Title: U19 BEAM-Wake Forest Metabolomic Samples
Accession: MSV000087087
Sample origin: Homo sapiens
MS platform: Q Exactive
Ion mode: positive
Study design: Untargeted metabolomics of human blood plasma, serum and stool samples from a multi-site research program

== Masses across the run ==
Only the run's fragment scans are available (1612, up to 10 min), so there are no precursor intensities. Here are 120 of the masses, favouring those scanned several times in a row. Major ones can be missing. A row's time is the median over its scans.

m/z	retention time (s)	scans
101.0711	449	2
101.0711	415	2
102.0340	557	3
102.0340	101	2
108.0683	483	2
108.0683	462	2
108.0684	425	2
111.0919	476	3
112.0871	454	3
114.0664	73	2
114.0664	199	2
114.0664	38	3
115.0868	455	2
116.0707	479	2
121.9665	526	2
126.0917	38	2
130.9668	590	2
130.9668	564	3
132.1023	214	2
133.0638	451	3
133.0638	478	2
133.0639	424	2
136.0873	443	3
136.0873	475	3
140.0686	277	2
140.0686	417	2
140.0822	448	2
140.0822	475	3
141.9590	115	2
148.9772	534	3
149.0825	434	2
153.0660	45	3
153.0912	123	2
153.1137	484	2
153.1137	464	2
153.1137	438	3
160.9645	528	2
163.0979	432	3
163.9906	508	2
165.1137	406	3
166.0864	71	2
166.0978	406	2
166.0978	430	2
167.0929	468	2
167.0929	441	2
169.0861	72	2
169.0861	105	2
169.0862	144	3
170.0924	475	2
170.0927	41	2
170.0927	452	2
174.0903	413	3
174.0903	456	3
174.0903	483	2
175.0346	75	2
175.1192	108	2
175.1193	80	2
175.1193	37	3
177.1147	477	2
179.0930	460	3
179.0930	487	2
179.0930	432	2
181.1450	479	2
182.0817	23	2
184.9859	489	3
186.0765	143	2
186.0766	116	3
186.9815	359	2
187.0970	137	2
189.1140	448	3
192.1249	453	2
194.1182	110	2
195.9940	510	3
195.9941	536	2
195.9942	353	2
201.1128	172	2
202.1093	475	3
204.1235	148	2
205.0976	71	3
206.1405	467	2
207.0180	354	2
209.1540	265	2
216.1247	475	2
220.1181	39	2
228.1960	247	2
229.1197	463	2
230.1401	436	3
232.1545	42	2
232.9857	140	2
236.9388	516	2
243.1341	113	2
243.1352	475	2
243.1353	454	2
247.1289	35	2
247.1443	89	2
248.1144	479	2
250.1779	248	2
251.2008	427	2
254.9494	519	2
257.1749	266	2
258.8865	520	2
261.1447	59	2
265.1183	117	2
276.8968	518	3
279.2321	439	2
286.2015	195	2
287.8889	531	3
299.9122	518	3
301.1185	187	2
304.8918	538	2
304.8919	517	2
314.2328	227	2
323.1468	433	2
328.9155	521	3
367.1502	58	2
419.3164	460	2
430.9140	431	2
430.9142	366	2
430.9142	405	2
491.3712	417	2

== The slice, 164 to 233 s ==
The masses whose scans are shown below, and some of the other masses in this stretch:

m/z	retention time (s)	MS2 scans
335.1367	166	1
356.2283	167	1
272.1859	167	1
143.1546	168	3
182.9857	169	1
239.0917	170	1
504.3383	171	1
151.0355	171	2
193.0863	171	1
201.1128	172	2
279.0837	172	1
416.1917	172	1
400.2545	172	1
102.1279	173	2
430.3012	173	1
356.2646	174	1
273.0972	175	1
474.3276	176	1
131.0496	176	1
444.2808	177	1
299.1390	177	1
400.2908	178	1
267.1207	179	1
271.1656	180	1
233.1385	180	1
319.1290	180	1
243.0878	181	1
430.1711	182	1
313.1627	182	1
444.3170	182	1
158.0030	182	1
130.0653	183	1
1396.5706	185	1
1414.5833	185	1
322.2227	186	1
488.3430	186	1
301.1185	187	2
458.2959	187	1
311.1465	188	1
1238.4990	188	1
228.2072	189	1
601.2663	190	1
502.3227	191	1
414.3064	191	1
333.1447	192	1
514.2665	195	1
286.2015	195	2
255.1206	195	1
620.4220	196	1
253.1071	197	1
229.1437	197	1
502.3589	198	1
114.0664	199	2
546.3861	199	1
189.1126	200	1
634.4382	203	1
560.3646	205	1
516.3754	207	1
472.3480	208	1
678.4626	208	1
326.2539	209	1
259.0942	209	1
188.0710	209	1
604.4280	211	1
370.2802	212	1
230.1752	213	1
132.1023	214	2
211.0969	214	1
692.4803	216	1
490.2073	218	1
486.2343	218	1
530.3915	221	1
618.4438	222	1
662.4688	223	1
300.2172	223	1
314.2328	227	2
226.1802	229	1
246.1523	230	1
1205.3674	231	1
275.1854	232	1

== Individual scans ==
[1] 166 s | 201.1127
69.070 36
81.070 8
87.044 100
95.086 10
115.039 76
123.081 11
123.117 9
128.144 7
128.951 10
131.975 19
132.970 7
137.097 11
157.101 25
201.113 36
Ion formula C10H17O4+; adduct and structure open.
Structure candidates for C10H16O4 [M+H]+, most likely first:
  1,7-dioxacyclododecane-2,6-dione, O=C1CCCC(=O)OCCCCCO1: 12%
  2,2-diethyl-1,3-dioxocane-4,8-dione, CCC1(CC)OC(=O)CCCC(=O)O1: 4%
  other: 84%
Peaks:
  m/z 201.113 C10H17O4+ (precursor)
  m/z 137.097 C9H13O+
  m/z 123.117 C9H15+
  m/z 123.081 C8H11O+
  m/z 115.039 C5H7O3+
  m/z 95.086 C7H11+
  m/z 87.044 C4H7O2+
  m/z 81.070 C6H9+
  m/z 69.070 C5H9+

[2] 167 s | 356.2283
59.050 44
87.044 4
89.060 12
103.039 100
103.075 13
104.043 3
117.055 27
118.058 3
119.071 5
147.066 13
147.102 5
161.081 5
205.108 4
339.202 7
[M+NH4]+ of C15H30O8; a weak lead is CCOC(=O)COCCOCCOCCOCCOCCOC or something close to it. Likely class: Carboxylic acids and derivatives.
Structure candidates for C15H30O8 [M+NH4]+, most likely first:
  CCOCCOCCOCCOCCOCCOCC(=O)OC: 6%
  CCOC(=O)COCCOCCOCCOCCOCCOC: 6%
  other: 88%
Peaks:
  m/z 339.202 C15H31O8+
  m/z 161.081 C7H13O4+
  m/z 147.102 C7H15O3+
  m/z 147.066 C6H11O4+
  m/z 119.071 C5H11O3+
  m/z 117.055 C5H9O3+
  m/z 103.075 C5H11O2+
  m/z 103.039 C4H7O3+
  m/z 89.060 C4H9O2+
  m/z 59.050 C3H7O+

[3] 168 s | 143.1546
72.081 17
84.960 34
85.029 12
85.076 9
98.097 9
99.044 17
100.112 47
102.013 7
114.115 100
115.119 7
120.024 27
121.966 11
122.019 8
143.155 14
Likely formula C8H18N2 ([M+H]+, ion C8H19N2+).
Peaks:
  m/z 143.155 C8H19N2+ (precursor)
  m/z 100.112 C6H14N+
  m/z 98.097 C6H12N+
  m/z 85.076 C4H9N2+
  m/z 72.081 C4H10N+

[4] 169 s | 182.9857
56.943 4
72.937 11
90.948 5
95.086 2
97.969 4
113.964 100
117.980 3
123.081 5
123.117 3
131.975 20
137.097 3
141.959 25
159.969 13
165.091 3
Likely inorganic or metal-containing ion.

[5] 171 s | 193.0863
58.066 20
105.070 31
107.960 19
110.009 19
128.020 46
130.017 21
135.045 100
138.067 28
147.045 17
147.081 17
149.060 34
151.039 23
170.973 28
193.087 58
Precursor loses C3H6 to 151.039, CH2O2 to 147.081, C2H6O to 147.045. By mass alone: 138.067 C6H8N3O+, 105.070 C8H9+, 58.066 C3H8N+.

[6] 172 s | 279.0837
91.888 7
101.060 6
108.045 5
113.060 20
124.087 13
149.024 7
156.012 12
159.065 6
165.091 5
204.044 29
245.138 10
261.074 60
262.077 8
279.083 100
Best ion formula, uncertain: C12H16NaO6+.
Peaks:
  m/z 279.083 C12H16NaO6+ (precursor)
  m/z 261.074 C12H14NaO5+
  m/z 165.091 C10H13O2+
  m/z 159.065 C7H11O4+
  m/z 149.024 C8H5O3+
  m/z 113.060 C6H9O2+
  m/z 101.060 C5H9O2+

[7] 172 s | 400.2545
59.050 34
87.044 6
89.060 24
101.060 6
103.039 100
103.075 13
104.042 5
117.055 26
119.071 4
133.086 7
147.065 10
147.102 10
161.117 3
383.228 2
Likely formula C17H34O9 ([M+NH4]+, ion C17H38NO9+).
Structure candidates for C17H34O9 [M+NH4]+, most likely first:
  CCOCCOCCOCCOCCOCCOCCOCC(=O)OC: 14%
  CCOC(=O)COCCOCCOCCOCCOCCOCCOC: 12%
  other: 74%
Peaks:
  m/z 147.102 C7H15O3+
  m/z 147.065 C6H11O4+
  m/z 133.086 C6H13O3+
  m/z 117.055 C5H9O3+
  m/z 103.075 C5H11O2+
  m/z 103.039 C4H7O3+
  m/z 101.060 C5H9O2+
  m/z 89.060 C4H9O2+
  m/z 87.044 C4H7O2+
  m/z 59.050 C3H7O+

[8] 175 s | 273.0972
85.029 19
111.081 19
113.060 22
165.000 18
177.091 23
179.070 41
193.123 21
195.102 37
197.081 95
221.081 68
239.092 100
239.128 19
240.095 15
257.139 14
Best ion formula, uncertain: C12H17O7+.
Peaks:
  m/z 197.081 C10H13O4+
  m/z 195.102 C11H15O3+
  m/z 179.070 C10H11O3+
  m/z 177.091 C11H13O2+
  m/z 113.060 C6H9O2+
  m/z 111.081 C7H11O+
  m/z 85.029 C4H5O2+

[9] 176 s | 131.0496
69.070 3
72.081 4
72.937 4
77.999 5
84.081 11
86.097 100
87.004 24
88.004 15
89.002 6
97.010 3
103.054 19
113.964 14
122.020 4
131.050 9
Precursor loses CO to 103.054. By mass alone: 103.054 C8H7+, 84.081 C5H10N+.

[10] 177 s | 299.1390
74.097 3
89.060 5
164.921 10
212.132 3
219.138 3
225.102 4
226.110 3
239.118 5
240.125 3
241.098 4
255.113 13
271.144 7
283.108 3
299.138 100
Likely formula C17H18N2O3 ([M+H]+, ion C17H19N2O3+).
Structure candidates for C17H18N2O3 [M+H]+, most likely first:
  COc1c2c(cc3c(C)cc(=O)n(C)c13)c(C)cc(=O)n2C: 30%
  CCc1cc(=O)n(C)c2c3c4c(cc12)C(C)=CC(O)N4CO3: 8%
  COc1cc(-c2cc(C)n(C)n2)cc2oc(=O)c(C)c(C)c12: 4%
  CCc1cc(=O)n2c3c(c4c(cc13)C(C)=CC(O)N4C)OC2: 4%
  other: 54%
Peaks:
  m/z 299.138 C17H19N2O3+ (precursor)
  m/z 283.108 C16H15N2O3+
  m/z 271.144 C16H19N2O2+
  m/z 255.113 C15H15N2O2+
  m/z 241.098 C14H13N2O2+
  m/z 240.125 C15H16N2O+•
  m/z 239.118 C15H15N2O+
  m/z 226.110 C14H14N2O+•
  m/z 225.102 C14H13N2O+
  m/z 212.132 C14H16N2+•
  m/z 74.097 C4H12N+

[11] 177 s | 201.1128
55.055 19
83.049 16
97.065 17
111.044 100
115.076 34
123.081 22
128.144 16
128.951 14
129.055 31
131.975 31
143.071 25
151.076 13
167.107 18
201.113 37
Ion formula C10H17O4+; adduct and structure open.
Peaks:
  m/z 201.113 C10H17O4+ (precursor)
  m/z 151.076 C9H11O2+
  m/z 143.071 C7H11O3+
  m/z 129.055 C6H9O3+
  m/z 123.081 C8H11O+
  m/z 115.076 C6H11O2+
  m/z 111.044 C6H7O2+
  m/z 97.065 C6H9O+
  m/z 83.049 C5H7O+
  m/z 55.055 C4H7+

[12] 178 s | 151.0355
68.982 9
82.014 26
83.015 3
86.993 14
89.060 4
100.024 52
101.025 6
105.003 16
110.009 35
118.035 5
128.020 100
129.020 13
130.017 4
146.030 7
Probably not a sample metabolite as such: magnesium adduct ion, MgC5H7N2O2+.

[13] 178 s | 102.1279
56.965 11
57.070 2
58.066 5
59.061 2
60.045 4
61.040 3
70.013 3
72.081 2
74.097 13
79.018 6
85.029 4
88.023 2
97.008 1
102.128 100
Likely formula C6H15N ([M+H]+, ion C6H16N+).

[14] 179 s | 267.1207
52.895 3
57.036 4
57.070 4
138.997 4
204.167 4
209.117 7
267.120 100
Best ion formula, uncertain: C12H20NaO5+. This scan alone may not settle the call.

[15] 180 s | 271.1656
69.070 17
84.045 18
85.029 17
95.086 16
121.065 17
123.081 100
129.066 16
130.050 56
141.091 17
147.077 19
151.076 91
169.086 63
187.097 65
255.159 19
Tentatively the lipid FA 8:1 amide of glutamine (C13H22N2O4, [M+H]+).
Peaks:
  m/z 187.097 C9H15O4+
  m/z 169.086 C9H13O3+
  m/z 151.076 C9H11O2+
  m/z 147.077 C5H11N2O3+
  m/z 141.091 C8H13O2+
  m/z 130.050 C5H8NO3+
  m/z 129.066 C5H9N2O2+
  m/z 123.081 C8H11O+
  m/z 121.065 C8H9O+
  m/z 95.086 C7H11+
  m/z 85.029 C4H5O2+
  m/z 84.045 C4H6NO+
  m/z 69.070 C5H9+

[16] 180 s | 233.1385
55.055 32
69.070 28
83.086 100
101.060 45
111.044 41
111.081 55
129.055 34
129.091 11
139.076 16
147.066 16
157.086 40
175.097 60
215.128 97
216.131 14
[M+H]+ of C11H20O5; a weak lead is 8-(3-hydroxypropoxy)-8-oxooctanoic acid, O=C(O)CCCCCCC(=O)OCCCO or something close to it.
Structure candidates for C11H20O5 [M+H]+, most likely first:
  8-(3-hydroxypropoxy)-8-oxooctanoic acid, O=C(O)CCCCCCC(=O)OCCCO: 38%
  CC(O)COC(=O)CCCCCCC(=O)O (in silico): 4%
  other: 58%
Peaks:
  m/z 215.128 C11H19O4+
  m/z 175.097 C8H15O4+
  m/z 157.086 C8H13O3+
  m/z 147.066 C6H11O4+
  m/z 139.076 C8H11O2+
  m/z 129.091 C7H13O2+
  m/z 129.055 C6H9O3+
  m/z 111.081 C7H11O+
  m/z 111.044 C6H7O2+
  m/z 101.060 C5H9O2+
  m/z 83.086 C6H11+
  m/z 69.070 C5H9+
  m/z 55.055 C4H7+

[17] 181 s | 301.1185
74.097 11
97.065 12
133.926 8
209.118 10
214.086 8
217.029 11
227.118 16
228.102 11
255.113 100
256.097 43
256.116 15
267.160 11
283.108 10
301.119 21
Ion formula C16H17N2O4+; adduct and structure open.
Peaks:
  m/z 301.119 C16H17N2O4+ (precursor)
  m/z 283.108 C16H15N2O3+
  m/z 256.097 C15H14NO3+
  m/z 255.113 C15H15N2O2+
  m/z 228.102 C14H14NO2+
  m/z 227.118 C14H15N2O+
  m/z 214.086 C13H12NO2+
  m/z 97.065 C6H9O+

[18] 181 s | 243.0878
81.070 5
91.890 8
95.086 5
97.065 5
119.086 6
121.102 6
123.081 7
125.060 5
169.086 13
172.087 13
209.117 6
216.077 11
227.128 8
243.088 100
Best ion formula, uncertain: C12H11N4O2+.

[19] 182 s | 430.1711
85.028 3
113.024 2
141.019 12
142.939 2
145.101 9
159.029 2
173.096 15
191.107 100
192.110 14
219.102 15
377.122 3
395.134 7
[M+NH4]+ of C19H24O10; a weak lead is CC(Cc1ccc(C(C)C(=O)OC2OC(C(=O)O)C(O)C(O)C2O)cc1)C(=O)O or something close to it.
Structure candidates for C19H24O10 [M+NH4]+, most likely first:
  CC(Cc1ccc(C(C)C(=O)OC2OC(C(=O)O)C(O)C(O)C2O)cc1)C(=O)O: 17%
  other: 83%
Peaks:
  m/z 395.134 C19H23O9+
  m/z 219.102 C13H15O3+
  m/z 191.107 C12H15O2+
  m/z 173.096 C12H13O+
  m/z 145.101 C11H13+
  m/z 141.019 C6H5O4+

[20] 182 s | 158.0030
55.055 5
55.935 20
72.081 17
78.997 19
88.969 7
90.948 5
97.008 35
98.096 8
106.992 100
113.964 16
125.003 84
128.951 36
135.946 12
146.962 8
Unassigned.

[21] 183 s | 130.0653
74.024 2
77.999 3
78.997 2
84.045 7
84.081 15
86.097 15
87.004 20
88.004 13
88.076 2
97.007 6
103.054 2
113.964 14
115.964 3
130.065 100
Best ion formula, uncertain: C9H8N+. This ion alone may not settle the call.

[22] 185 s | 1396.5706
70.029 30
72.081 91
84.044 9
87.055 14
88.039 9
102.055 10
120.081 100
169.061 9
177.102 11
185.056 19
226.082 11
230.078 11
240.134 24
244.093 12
By mass alone: 169.061 C7H9N2O3+, 120.081 C8H10N+, 102.055 C4H8NO2+, 88.039 C3H6NO2+, 87.055 C3H7N2O+, 84.044 C4H6NO+, 72.081 C4H10N+, 70.029 C3H4NO+.

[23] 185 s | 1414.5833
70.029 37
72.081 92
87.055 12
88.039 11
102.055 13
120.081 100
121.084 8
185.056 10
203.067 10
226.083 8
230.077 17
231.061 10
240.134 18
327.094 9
By mass alone: 120.081 C8H10N+, 102.055 C4H8NO2+, 88.039 C3H6NO2+, 87.055 C3H7N2O+, 72.081 C4H10N+, 70.029 C3H4NO+.

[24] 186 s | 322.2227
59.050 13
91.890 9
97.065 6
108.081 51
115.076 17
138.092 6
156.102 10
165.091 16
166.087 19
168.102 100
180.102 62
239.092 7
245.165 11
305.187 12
Formula candidates: C15H32NO6+, score 0.54. If C15H32NO6+: fragments: 168.102 C9H14NO2+, 166.087 C9H12NO2+, 165.091 C10H13O2+, 156.102 C8H14NO2+, 115.076 C6H11O2+, 97.065 C6H9O+, 59.050 C3H7O+.

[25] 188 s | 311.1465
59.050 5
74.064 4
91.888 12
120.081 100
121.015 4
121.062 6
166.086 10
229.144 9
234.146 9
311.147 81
By mass alone: 120.081 C8H10N+, 59.050 C3H7O+.

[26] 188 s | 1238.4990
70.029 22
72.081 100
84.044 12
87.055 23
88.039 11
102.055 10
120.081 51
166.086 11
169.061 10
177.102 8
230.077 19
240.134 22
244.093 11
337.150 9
By mass alone: 169.061 C7H9N2O3+, 120.081 C8H10N+, 102.055 C4H8NO2+, 88.039 C3H6NO2+, 87.055 C3H7N2O+, 84.044 C4H6NO+, 72.081 C4H10N+, 70.029 C3H4NO+.

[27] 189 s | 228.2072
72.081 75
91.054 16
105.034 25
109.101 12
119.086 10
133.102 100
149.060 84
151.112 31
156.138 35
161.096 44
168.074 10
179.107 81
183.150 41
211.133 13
Best ion formula, uncertain: C12H26N3O+. This scan alone may not settle the call. Some main peaks are unassigned, so the spectrum may be mixed.

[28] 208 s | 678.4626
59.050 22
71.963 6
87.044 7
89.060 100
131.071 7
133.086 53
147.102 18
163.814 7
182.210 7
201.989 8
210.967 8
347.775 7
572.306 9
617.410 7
Likely formula C31H64O14 ([M+NH4]+, ion C31H68NO14+).
Peaks:
  m/z 617.410 C29H61O13+
  m/z 147.102 C7H15O3+
  m/z 133.086 C6H13O3+
  m/z 131.071 C6H11O3+
  m/z 89.060 C4H9O2+
  m/z 87.044 C4H7O2+
  m/z 59.050 C3H7O+

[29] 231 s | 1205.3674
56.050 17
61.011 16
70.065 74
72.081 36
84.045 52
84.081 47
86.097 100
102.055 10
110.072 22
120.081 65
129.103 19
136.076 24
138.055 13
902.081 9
By mass alone: 138.055 C7H8NO2+, 136.076 C8H10NO+, 129.103 C6H13N2O+, 120.081 C8H10N+, 110.072 C5H8N3+, 102.055 C4H8NO2+, 86.097 C5H12N+, 84.081 C5H10N+, 84.045 C4H6NO+, 72.081 C4H10N+, 70.065 C4H8N+, 56.050 C3H6N+.

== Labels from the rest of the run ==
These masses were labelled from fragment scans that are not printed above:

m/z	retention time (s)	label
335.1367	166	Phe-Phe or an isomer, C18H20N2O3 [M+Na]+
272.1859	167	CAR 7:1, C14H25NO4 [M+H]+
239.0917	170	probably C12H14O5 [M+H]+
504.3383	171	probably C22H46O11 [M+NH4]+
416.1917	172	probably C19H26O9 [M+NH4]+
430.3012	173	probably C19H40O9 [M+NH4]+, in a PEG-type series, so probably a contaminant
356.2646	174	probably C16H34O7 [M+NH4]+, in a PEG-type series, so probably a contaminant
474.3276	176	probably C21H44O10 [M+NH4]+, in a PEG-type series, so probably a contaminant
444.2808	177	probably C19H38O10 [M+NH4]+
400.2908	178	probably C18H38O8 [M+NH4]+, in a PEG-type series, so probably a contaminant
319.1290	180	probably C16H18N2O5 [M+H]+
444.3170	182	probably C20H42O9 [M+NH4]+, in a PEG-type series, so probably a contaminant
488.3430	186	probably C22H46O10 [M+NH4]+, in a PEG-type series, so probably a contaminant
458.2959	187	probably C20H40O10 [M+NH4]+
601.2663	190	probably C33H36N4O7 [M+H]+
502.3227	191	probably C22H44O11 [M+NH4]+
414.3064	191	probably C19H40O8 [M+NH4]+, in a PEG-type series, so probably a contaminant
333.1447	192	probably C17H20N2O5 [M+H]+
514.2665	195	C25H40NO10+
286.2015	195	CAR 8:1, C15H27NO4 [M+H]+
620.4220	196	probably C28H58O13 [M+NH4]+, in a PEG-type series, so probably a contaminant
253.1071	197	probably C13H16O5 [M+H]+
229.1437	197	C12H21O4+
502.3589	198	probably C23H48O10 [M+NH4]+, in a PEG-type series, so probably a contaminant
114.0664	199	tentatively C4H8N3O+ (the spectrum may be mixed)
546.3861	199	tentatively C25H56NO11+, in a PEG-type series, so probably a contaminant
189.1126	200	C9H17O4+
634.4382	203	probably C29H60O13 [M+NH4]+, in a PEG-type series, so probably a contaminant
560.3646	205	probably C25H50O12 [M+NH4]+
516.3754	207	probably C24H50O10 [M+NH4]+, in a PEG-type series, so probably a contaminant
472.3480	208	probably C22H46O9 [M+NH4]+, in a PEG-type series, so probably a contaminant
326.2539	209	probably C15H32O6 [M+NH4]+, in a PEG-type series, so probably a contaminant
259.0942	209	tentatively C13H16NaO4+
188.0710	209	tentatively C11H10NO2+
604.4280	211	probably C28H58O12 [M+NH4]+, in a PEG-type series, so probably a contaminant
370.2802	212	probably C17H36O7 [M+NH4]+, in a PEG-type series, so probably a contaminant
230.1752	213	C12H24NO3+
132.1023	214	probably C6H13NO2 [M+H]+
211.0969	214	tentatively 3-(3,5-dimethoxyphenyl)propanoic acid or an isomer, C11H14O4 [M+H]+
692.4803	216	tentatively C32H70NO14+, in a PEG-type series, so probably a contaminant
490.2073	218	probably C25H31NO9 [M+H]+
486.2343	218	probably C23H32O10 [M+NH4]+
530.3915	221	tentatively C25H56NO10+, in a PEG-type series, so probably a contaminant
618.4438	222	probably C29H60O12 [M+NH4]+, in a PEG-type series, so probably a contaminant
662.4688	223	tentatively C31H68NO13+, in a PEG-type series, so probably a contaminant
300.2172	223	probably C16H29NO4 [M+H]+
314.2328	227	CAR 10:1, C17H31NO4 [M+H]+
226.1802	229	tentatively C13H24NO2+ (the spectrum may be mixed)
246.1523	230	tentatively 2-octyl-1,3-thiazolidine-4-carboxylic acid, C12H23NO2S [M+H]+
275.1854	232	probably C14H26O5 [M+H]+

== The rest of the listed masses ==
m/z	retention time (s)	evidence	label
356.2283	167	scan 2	tentatively CCOC(=O)COCCOCCOCCOCCOCCOC or an isomer, C15H30O8 [M+NH4]+, usually a lab contaminant
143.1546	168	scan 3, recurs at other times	probably C8H18N2 [M+H]+ (perhaps background, or a peak's tail)
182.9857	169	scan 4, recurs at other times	probably an inorganic or metal-containing ion (perhaps background, or a peak's tail)
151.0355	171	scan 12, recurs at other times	probably a magnesium adduct ion (perhaps background, or a peak's tail)
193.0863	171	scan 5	no label
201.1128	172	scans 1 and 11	C10H17O4+
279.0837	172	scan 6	tentatively C12H16NaO6+
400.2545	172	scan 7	probably C17H34O9 [M+NH4]+
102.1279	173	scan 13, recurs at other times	probably C6H15N [M+H]+ (perhaps background, or a peak's tail)
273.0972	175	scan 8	tentatively C12H17O7+
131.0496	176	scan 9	no label
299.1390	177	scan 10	probably C17H18N2O3 [M+H]+
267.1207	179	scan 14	tentatively C12H20NaO5+
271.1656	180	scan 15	tentatively FA 8:1 amide of glutamine, C13H22N2O4 [M+H]+
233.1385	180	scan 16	tentatively 8-(3-hydroxypropoxy)-8-oxooctanoic acid or an isomer, C11H20O5 [M+H]+
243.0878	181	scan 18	tentatively C12H11N4O2+
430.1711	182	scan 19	tentatively CC(Cc1ccc(C(C)C(=O)OC2OC(C(=O)O)C(O)C(O)C2O)cc1)C(=O)O or an isomer, C19H24O10 [M+NH4]+
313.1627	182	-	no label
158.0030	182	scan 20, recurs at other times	no label (perhaps background, or a peak's tail)
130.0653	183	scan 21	tentatively C9H8N+
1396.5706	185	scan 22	no label
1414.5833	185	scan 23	no label
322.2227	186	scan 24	no label
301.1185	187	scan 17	C16H17N2O4+
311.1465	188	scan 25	no label
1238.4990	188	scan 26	no label
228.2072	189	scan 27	tentatively C12H26N3O+ (the spectrum may be mixed)
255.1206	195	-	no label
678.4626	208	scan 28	probably C31H64O14 [M+NH4]+, in a PEG-type series, so probably a contaminant
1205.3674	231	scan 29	no label